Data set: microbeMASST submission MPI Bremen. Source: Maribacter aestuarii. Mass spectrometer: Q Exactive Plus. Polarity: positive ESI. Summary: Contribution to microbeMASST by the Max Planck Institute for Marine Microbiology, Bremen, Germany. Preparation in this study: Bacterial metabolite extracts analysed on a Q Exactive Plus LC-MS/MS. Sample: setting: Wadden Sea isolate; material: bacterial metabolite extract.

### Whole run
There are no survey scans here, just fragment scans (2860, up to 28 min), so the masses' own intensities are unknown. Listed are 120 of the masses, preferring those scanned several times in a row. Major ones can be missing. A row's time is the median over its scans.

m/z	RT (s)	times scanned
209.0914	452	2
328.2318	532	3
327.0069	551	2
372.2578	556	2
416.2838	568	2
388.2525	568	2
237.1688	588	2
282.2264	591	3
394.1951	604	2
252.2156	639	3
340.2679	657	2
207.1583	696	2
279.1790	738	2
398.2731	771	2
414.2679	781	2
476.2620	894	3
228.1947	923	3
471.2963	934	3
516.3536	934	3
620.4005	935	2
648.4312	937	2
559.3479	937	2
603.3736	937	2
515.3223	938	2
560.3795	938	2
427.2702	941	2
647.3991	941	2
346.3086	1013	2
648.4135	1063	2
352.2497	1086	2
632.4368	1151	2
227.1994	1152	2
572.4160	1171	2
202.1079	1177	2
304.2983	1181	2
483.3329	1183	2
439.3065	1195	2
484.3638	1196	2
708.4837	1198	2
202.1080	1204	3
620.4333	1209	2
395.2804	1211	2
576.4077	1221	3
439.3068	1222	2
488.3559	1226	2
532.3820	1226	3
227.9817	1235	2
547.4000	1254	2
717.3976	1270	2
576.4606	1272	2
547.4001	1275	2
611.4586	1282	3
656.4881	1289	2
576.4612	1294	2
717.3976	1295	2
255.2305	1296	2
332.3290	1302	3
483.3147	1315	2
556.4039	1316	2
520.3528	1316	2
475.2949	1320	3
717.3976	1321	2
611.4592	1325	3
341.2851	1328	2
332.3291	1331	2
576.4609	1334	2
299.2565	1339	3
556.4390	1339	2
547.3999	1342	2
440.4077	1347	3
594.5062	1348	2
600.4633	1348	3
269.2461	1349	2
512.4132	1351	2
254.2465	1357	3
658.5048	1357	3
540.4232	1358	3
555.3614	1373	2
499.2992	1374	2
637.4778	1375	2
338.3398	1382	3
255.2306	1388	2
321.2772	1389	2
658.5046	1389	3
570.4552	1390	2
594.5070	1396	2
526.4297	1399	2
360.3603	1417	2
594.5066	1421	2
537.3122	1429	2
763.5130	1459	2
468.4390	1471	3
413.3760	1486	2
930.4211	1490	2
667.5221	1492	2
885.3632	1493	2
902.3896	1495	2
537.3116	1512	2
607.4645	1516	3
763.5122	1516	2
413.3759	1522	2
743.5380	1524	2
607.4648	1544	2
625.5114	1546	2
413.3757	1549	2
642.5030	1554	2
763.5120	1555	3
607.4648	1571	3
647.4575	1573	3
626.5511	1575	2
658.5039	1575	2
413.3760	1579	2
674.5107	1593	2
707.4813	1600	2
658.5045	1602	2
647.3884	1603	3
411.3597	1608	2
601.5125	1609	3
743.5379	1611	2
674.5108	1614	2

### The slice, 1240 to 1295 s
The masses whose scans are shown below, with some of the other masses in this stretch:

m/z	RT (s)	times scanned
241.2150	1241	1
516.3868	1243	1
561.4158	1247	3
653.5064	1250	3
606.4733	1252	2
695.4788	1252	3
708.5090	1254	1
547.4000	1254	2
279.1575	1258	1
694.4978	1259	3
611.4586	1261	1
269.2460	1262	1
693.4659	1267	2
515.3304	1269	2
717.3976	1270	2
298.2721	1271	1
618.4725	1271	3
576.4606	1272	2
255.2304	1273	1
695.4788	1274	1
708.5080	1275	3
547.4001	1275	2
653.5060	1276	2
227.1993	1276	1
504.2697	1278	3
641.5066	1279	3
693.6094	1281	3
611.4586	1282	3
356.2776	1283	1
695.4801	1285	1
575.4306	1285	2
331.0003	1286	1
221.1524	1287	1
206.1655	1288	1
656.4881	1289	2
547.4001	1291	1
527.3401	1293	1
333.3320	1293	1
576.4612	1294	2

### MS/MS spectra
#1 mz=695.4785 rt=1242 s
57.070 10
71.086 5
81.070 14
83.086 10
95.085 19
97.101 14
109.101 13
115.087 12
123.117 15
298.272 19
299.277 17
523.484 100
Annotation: Best ion formula, uncertain: C36H68N2NaO9+. This ion alone may not settle the call. Estimated probability 0.56.
Peak formulas, by exact mass: 57.070 C4H9+; 71.086 C5H11+; 81.070 C6H9+; 83.086 C6H11+; 95.085 C7H11+; 97.101 C7H13+; 109.101 C8H13+; 115.087 C5H11N2O+

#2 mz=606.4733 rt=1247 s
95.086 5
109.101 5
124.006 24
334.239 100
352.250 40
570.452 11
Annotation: C33H68NO6S+; most likely C33H67NO6S as [M+H]+. No structure assigned.

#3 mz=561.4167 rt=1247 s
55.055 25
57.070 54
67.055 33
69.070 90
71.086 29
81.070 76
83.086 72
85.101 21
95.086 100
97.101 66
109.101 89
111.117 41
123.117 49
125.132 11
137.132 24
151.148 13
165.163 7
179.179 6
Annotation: Low-mass fragments fit 165.163 C12H21+, 151.148 C11H19+, 137.132 C10H17+, 125.132 C9H17+, 111.117 C8H15+, 109.101 C8H13+, 97.101 C7H13+, 95.086 C7H11+, 85.101 C6H13+, 83.086 C6H11+, 81.070 C6H9+, 71.086 C5H11+, 69.070 C5H9+, 67.055 C5H7+. Formula candidates: C31H61O6S+, score 0.19. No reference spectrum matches.

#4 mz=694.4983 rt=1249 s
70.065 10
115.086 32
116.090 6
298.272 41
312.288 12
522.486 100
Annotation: Low-mass fragments fit 115.086 C5H11N2O+, 70.065 C4H8N+. No confident formula. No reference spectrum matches.

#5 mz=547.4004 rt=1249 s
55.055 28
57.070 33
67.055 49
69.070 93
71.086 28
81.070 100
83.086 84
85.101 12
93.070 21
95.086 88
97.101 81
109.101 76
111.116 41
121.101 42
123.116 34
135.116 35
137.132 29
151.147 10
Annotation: Formula candidates: C30H59O6S+, score 0.70. Top candidate: [M+H]+ of C30H58O6S. Assuming C30H59O6S+: assigned ions: 151.147 C11H19+, 137.132 C10H17+, 135.116 C10H15+, 121.101 C9H13+, 111.116 C8H15+, 109.101 C8H13+, 97.101 C7H13+, 95.086 C7H11+, 93.070 C7H9+, 85.101 C6H13+, 83.086 C6H11+, 81.070 C6H9+, 71.086 C5H11+, 69.070 C5H9+, 67.055 C5H7+, 57.070 C4H9+, 55.055 C4H7+. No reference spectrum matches.

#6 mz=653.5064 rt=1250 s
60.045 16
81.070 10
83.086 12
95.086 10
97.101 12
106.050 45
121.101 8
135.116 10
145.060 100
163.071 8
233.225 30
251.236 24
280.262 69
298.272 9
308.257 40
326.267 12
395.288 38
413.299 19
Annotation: [M+H]+ of C37H68N2O7; a weak lead is CCCCCC=CCCCCCCCC(=O)OC(CCCCCCCC)CCCCCCCC(=O)NCC(=O)NC(CO)C(=O)O or something close to it. Estimated probability 0.53. Likely class: Carboxylic acids and derivatives.
Peak formulas, by exact mass: 60.045 C2H6NO+; 81.070 C6H9+; 83.086 C6H11+; 95.086 C7H11+; 97.101 C7H13+; 106.050 C3H8NO3+; 121.101 C9H13+; 135.116 C10H15+; 145.060 C5H9N2O3+; 163.071 C5H11N2O4+; 233.225 C17H29+; 251.236 C17H31O+; 308.257 C19H34NO2+

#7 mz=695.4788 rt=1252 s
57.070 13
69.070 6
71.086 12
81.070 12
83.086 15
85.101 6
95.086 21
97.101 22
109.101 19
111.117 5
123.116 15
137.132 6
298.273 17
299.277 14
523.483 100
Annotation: Best ion formula, uncertain: C36H68N2NaO9+. This ion alone may not settle the call. Estimated probability 0.51.
Peak formulas, by exact mass: 57.070 C4H9+; 69.070 C5H9+; 71.086 C5H11+; 81.070 C6H9+; 83.086 C6H11+; 85.101 C6H13+; 95.086 C7H11+; 97.101 C7H13+; 109.101 C8H13+; 111.117 C8H15+; 137.132 C10H17+; 298.273 C18H36NO2+

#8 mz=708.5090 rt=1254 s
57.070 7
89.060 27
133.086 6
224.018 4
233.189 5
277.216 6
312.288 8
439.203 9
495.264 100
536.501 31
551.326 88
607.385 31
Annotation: Low-mass fragments fit 133.086 C6H13O3+, 89.060 C4H9O2+, 57.070 C4H9+. Commonly read as 89.060 (polyethylene glycol unit), though other structures fit. No confident formula. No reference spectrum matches.

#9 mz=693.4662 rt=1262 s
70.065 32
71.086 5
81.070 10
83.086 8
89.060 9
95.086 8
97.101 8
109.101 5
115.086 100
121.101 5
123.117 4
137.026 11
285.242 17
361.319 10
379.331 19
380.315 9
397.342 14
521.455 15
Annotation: Low-mass fragments fit 115.086 C5H11N2O+, 97.101 C7H13+, 95.086 C7H11+, 89.060 C4H9O2+, 81.070 C6H9+, 70.065 C4H8N+. Commonly read as 70.065 (proline immonium), though other structures fit. Formula candidates: C38H65N2O9+, score 0.09. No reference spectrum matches.

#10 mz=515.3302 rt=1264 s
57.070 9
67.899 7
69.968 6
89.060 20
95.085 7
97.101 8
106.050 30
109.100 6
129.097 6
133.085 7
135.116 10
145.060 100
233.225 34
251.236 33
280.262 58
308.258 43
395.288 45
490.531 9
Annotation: C26H47N2O8+; most likely C26H46N2O8 as [M+H]+. No structure assigned. Estimated probability 0.80.
Peak formulas, by exact mass: 57.070 C4H9+; 89.060 C4H9O2+; 95.085 C7H11+; 97.101 C7H13+; 106.050 C3H8NO3+; 109.100 C8H13+; 133.085 C6H13O3+; 135.116 C10H15+; 145.060 C5H9N2O3+; 233.225 C17H29+; 251.236 C17H31O+; 280.262 C18H34NO+; 308.258 C19H34NO2+

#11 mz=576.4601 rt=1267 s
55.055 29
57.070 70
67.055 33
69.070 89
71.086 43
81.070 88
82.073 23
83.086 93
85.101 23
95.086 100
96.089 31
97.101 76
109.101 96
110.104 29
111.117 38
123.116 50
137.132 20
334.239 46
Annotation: Best ion formula, uncertain: C32H66NO5S+. A better scan would help confirm this. Estimated probability 0.84.
Peak formulas, by exact mass: 55.055 C4H7+; 57.070 C4H9+; 67.055 C5H7+; 69.070 C5H9+; 71.086 C5H11+; 81.070 C6H9+; 83.086 C6H11+; 85.101 C6H13+; 95.086 C7H11+; 97.101 C7H13+; 109.101 C8H13+; 111.117 C8H15+; 137.132 C10H17+

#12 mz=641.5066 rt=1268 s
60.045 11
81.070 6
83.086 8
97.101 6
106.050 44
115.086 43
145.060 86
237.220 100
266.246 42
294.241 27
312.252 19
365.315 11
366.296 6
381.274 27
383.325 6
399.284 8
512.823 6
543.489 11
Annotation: C36H69N2O7+; most likely C36H68N2O7 as [M+H]+. No structure assigned. Estimated probability 0.96. Likely class: Carboxylic acids and derivatives.
Possible structures for C36H68N2O7 [M+H]+ (probability): CC(C)CCCCCCCCCCCC(=O)OC(CCCCCCCCCCC(C)C)CC(=O)NCC(=O)NC(CO)C(=O)O 10%; Topostin D (D640), CCCCCCCCCCCCCC(CC(=O)NCC(=O)NC(CO)C(=O)O)OC(=O)CCCCCCCCCCCC(C)C 8%; none of these 82%
Peak formulas, by exact mass: 60.045 C2H6NO+; 81.070 C6H9+; 83.086 C6H11+; 97.101 C7H13+; 106.050 C3H8NO3+; 115.086 C5H11N2O+; 145.060 C5H9N2O3+; 237.220 C16H29O+; 365.315 C22H41N2O2+; 381.274 C21H37N2O4+; 383.325 C22H43N2O3+; 399.284 C21H39N2O5+; 543.489 C35H63N2O2+

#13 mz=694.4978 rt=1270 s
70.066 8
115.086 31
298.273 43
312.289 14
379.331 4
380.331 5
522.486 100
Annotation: Low-mass fragments fit 115.086 C5H11N2O+, 70.066 C4H8N+. No confident formula. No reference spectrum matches.

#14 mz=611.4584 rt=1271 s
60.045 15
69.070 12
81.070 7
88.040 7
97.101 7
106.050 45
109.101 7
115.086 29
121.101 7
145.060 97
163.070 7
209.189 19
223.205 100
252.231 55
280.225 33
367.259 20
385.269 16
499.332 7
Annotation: [M+H]+ of C34H62N2O7; a weak lead is CCCCC=CCCCCCCCC(=O)OC(CCCCCCC)CCCCCCC(=O)NCC(=O)NC(CO)C(=O)O or something close to it. Estimated probability 0.52.
Possible structures for C34H62N2O7 [M+H]+ (probability): CCCCC=CCCCCCCCC(=O)OC(CCCCCCC)CCCCCCC(=O)NCC(=O)NC(CO)C(=O)O 35%; none of these 65%
Peak formulas, by exact mass: 60.045 C2H6NO+; 69.070 C5H9+; 81.070 C6H9+; 88.040 C3H6NO2+; 97.101 C7H13+; 106.050 C3H8NO3+; 109.101 C8H13+; 115.086 C5H11N2O+; 121.101 C9H13+; 145.060 C5H9N2O3+; 163.070 C5H11N2O4+; 209.189 C14H25O+; 223.205 C15H27O+; 252.231 C16H30NO+; 367.259 C20H35N2O4+; 385.269 C20H37N2O5+

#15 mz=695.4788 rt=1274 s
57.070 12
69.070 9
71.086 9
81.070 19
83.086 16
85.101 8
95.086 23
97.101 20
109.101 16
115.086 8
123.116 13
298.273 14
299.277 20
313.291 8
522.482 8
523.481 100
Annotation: Low-mass fragments fit 115.086 C5H11N2O+, 109.101 C8H13+, 97.101 C7H13+, 95.086 C7H11+, 85.101 C6H13+, 83.086 C6H11+, 81.070 C6H9+, 71.086 C5H11+, 69.070 C5H9+, 57.070 C4H9+. No confident formula. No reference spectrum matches.

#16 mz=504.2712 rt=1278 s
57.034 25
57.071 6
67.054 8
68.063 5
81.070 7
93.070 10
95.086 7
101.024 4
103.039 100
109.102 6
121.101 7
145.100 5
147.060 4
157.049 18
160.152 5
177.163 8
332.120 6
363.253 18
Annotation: Best ion formula, uncertain: C24H43NO8P+. Estimated probability 0.81. Likely class: Glycerophospholipids.
Peak formulas, by exact mass: 57.034 C3H5O+; 57.071 C4H9+; 67.054 C5H7+; 81.070 C6H9+; 93.070 C7H9+; 95.086 C7H11+; 101.024 C4H5O3+; 103.039 C4H7O3+; 109.102 C8H13+; 121.101 C9H13+; 145.100 C11H13+; 157.049 C7H9O4+; 177.163 C13H21+; 363.253 C22H35O4+ (loss of C2H8NO4P)

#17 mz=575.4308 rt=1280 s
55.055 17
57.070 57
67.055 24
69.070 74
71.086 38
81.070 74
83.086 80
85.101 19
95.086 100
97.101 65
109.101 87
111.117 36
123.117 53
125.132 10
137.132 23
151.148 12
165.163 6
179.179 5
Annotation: Best ion formula, uncertain: C32H63O6S+. This ion alone may not settle the call. Estimated probability 0.76.
Peak formulas, by exact mass: 55.055 C4H7+; 57.070 C4H9+; 67.055 C5H7+; 69.070 C5H9+; 71.086 C5H11+; 81.070 C6H9+; 83.086 C6H11+; 85.101 C6H13+; 95.086 C7H11+; 97.101 C7H13+; 109.101 C8H13+; 111.117 C8H15+; 125.132 C9H17+; 137.132 C10H17+; 151.148 C11H19+; 165.163 C12H21+; 179.179 C13H23+

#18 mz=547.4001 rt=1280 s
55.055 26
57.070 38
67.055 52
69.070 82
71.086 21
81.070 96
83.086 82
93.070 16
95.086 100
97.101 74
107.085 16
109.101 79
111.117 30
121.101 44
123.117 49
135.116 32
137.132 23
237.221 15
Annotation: Formula candidates: C30H59O6S+, score 0.78. Top candidate: [M+H]+ of C30H58O6S. Assuming C30H59O6S+: assigned product ions: 237.221 C16H29O+, 137.132 C10H17+, 135.116 C10H15+, 121.101 C9H13+, 111.117 C8H15+, 109.101 C8H13+, 107.085 C8H11+, 97.101 C7H13+, 95.086 C7H11+, 93.070 C7H9+, 83.086 C6H11+, 81.070 C6H9+, 71.086 C5H11+, 69.070 C5H9+, 67.055 C5H7+, 57.070 C4H9+, 55.055 C4H7+. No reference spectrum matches.

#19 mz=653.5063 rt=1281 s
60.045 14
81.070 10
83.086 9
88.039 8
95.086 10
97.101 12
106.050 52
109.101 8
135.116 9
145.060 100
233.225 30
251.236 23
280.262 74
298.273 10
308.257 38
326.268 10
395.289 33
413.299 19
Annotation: [M+H]+ of C37H68N2O7; a weak lead is CCCCCC=CCCCCCCCC(=O)OC(CCCCCCCC)CCCCCCCC(=O)NCC(=O)NC(CO)C(=O)O or something close to it. Estimated probability 0.53. Likely class: Carboxylic acids and derivatives.
Peak formulas, by exact mass: 60.045 C2H6NO+; 81.070 C6H9+; 83.086 C6H11+; 88.039 C3H6NO2+; 95.086 C7H11+; 97.101 C7H13+; 106.050 C3H8NO3+; 109.101 C8H13+; 135.116 C10H15+; 145.060 C5H9N2O3+; 233.225 C17H29+; 251.236 C17H31O+; 280.262 C18H34NO+; 298.273 C18H36NO2+; 326.268 C19H36NO3+; 395.289 C22H39N2O4+; 413.299 C22H41N2O5+

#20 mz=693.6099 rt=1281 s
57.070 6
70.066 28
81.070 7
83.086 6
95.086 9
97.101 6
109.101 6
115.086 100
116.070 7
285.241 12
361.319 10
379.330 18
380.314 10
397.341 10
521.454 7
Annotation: C42H81N2O5+; most likely C42H80N2O5 as [M+H]+. No structure assigned. Estimated probability 0.96. Likely class: Carboxylic acids and derivatives.
Possible structures for C42H80N2O5 [M+H]+ (probability): CCCCCCCCCCCCCCCC(CC(=O)NC(CCCN)C(=O)O)OC(=O)CCCCCCCCCC1CC1CCCCCC 24%; CCCCCCCCCC=CCCCCCCCC(=O)OC(CCCCCCCCC)CCCCCCCC(=O)NC(CCCN)C(=O)O 3%; CCCCCCCCC=CCCCCCCCCC(=O)OC(CCCCCCCCCCCCCCC)CC(=O)NC(CCCN)C(=O)O (in silico) 3%; none of these 70%
Peak formulas, by exact mass: 57.070 C4H9+; 70.066 C4H8N+; 81.070 C6H9+; 83.086 C6H11+; 95.086 C7H11+; 97.101 C7H13+; 109.101 C8H13+; 115.086 C5H11N2O+; 116.070 C5H10NO2+; 397.341 C23H45N2O3+

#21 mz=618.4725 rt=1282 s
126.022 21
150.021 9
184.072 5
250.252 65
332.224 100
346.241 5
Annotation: The ion is C34H68NO6S+.

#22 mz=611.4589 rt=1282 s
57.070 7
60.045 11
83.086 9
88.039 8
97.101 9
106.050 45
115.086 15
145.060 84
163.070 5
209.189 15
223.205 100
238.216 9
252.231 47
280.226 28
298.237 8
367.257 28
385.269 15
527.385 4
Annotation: [M+H]+ of C34H62N2O7; a weak lead is CCCCC=CCCCCCCCC(=O)OC(CCCCCCC)CCCCCCC(=O)NCC(=O)NC(CO)C(=O)O or something close to it. Estimated probability 0.52. Likely class: Carboxylic acids and derivatives.
Possible structures for C34H62N2O7 [M+H]+ (probability): CCCCC=CCCCCCCCC(=O)OC(CCCCCCC)CCCCCCC(=O)NCC(=O)NC(CO)C(=O)O 35%; none of these 65%
Peak formulas, by exact mass: 57.070 C4H9+; 60.045 C2H6NO+; 83.086 C6H11+; 88.039 C3H6NO2+; 97.101 C7H13+; 106.050 C3H8NO3+; 115.086 C5H11N2O+; 145.060 C5H9N2O3+; 163.070 C5H11N2O4+; 209.189 C14H25O+; 223.205 C15H27O+; 238.216 C15H28NO+; 252.231 C16H30NO+; 298.237 C17H32NO3+; 385.269 C20H37N2O5+; 527.385 C32H51N2O4+

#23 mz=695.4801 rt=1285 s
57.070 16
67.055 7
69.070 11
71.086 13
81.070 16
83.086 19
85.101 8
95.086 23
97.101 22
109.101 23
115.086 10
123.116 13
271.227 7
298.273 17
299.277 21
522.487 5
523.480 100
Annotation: Low-mass fragments fit 115.086 C5H11N2O+, 109.101 C8H13+, 97.101 C7H13+, 95.086 C7H11+, 85.101 C6H13+, 83.086 C6H11+, 81.070 C6H9+, 71.086 C5H11+, 69.070 C5H9+, 67.055 C5H7+, 57.070 C4H9+. No confident formula. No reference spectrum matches.

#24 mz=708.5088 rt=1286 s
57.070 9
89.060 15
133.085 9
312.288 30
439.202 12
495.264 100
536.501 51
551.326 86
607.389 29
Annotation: Low-mass fragments fit 133.085 C6H13O3+, 89.060 C4H9O2+. No confident formula. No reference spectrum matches.

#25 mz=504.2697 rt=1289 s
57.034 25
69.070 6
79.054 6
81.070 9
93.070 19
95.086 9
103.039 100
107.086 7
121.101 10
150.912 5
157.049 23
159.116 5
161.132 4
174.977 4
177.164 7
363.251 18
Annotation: Best ion formula, uncertain: C24H43NO8P+. Estimated probability 0.81. Likely class: Glycerophospholipids.
Peak formulas, by exact mass: 57.034 C3H5O+; 69.070 C5H9+; 79.054 C6H7+; 81.070 C6H9+; 93.070 C7H9+; 95.086 C7H11+; 103.039 C4H7O3+; 107.086 C8H11+; 121.101 C9H13+; 157.049 C7H9O4+; 159.116 C12H15+; 161.132 C12H17+; 177.164 C13H21+; 363.251 C22H35O4+ (loss of C2H8NO4P)

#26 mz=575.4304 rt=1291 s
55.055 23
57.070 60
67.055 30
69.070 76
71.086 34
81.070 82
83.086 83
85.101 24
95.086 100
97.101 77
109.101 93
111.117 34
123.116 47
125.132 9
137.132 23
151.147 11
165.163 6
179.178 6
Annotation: Best ion formula, uncertain: C32H63O6S+. This ion alone may not settle the call. Estimated probability 0.61.
Peak formulas, by exact mass: 55.055 C4H7+; 57.070 C4H9+; 67.055 C5H7+; 69.070 C5H9+; 71.086 C5H11+; 81.070 C6H9+; 83.086 C6H11+; 85.101 C6H13+; 95.086 C7H11+; 97.101 C7H13+; 109.101 C8H13+; 111.117 C8H15+; 125.132 C9H17+; 137.132 C10H17+; 165.163 C12H21+

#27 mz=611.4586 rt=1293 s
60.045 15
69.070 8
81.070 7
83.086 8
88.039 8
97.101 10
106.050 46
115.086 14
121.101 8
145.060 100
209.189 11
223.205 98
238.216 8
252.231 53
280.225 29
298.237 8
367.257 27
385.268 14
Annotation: [M+H]+ of C34H62N2O7; a weak lead is CCCCC=CCCCCCCCC(=O)OC(CCCCCCC)CCCCCCC(=O)NCC(=O)NC(CO)C(=O)O or something close to it. Estimated probability 0.52. Likely class: Carboxylic acids and derivatives.
Possible structures for C34H62N2O7 [M+H]+ (probability): CCCCC=CCCCCCCCC(=O)OC(CCCCCCC)CCCCCCC(=O)NCC(=O)NC(CO)C(=O)O 35%; none of these 65%
Peak formulas, by exact mass: 60.045 C2H6NO+; 69.070 C5H9+; 81.070 C6H9+; 83.086 C6H11+; 88.039 C3H6NO2+; 97.101 C7H13+; 106.050 C3H8NO3+; 115.086 C5H11N2O+; 121.101 C9H13+; 145.060 C5H9N2O3+; 209.189 C14H25O+; 223.205 C15H27O+; 238.216 C15H28NO+; 252.231 C16H30NO+; 298.237 C17H32NO3+

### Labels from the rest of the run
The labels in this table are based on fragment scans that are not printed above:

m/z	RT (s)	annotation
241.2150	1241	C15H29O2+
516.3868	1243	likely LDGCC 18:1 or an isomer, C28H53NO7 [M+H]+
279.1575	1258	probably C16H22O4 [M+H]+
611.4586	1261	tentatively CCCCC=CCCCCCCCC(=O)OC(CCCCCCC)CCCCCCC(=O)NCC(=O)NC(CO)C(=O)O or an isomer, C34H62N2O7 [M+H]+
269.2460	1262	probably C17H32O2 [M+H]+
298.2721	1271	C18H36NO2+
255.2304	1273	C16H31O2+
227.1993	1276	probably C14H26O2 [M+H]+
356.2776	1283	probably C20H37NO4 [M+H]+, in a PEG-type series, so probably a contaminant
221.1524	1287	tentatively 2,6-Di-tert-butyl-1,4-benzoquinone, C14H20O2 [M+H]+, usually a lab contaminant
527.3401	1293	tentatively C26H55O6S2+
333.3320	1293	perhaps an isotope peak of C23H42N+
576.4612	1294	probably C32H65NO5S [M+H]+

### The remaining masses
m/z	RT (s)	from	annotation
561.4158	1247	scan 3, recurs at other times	unknown (perhaps background, or a peak's tail)
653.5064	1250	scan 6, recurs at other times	tentatively CCCCCC=CCCCCCCCC(=O)OC(CCCCCCCC)CCCCCCCC(=O)NCC(=O)NC(CO)C(=O)O or an isomer, C37H68N2O7 [M+H]+ (perhaps background, or a peak's tail)
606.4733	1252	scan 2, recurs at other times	probably C33H67NO6S [M+H]+ (perhaps background, or a peak's tail)
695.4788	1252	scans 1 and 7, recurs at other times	tentatively C36H68N2NaO9+ (perhaps background, or a peak's tail)
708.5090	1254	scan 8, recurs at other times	unknown (perhaps background, or a peak's tail)
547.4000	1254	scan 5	unknown
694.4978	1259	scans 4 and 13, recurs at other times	unknown (perhaps background, or a peak's tail)
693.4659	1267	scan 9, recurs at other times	unknown (perhaps background, or a peak's tail)
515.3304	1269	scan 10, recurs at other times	probably C26H46N2O8 [M+H]+ (perhaps background, or a peak's tail)
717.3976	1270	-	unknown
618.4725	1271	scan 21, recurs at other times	probably C34H68NO6S+ (perhaps background, or a peak's tail)
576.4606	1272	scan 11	tentatively C32H66NO5S+
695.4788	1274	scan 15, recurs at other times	unknown (perhaps background, or a peak's tail)
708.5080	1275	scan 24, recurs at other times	unknown (perhaps background, or a peak's tail)
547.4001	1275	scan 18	unknown
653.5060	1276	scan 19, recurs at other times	tentatively CCCCCC=CCCCCCCCC(=O)OC(CCCCCCCC)CCCCCCCC(=O)NCC(=O)NC(CO)C(=O)O or an isomer, C37H68N2O7 [M+H]+ (perhaps background, or a peak's tail)
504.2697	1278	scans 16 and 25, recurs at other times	tentatively C24H43NO8P+ (perhaps background, or a peak's tail)
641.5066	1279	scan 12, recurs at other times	probably C36H68N2O7 [M+H]+ (perhaps background, or a peak's tail)
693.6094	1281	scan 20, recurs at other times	probably C42H80N2O5 [M+H]+ (perhaps background, or a peak's tail)
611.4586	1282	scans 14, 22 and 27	tentatively CCCCC=CCCCCCCCC(=O)OC(CCCCCCC)CCCCCCC(=O)NCC(=O)NC(CO)C(=O)O or an isomer, C34H62N2O7 [M+H]+
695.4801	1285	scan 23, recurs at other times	unknown (perhaps background, or a peak's tail)
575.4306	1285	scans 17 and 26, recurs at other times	tentatively C32H63O6S+ (perhaps background, or a peak's tail)
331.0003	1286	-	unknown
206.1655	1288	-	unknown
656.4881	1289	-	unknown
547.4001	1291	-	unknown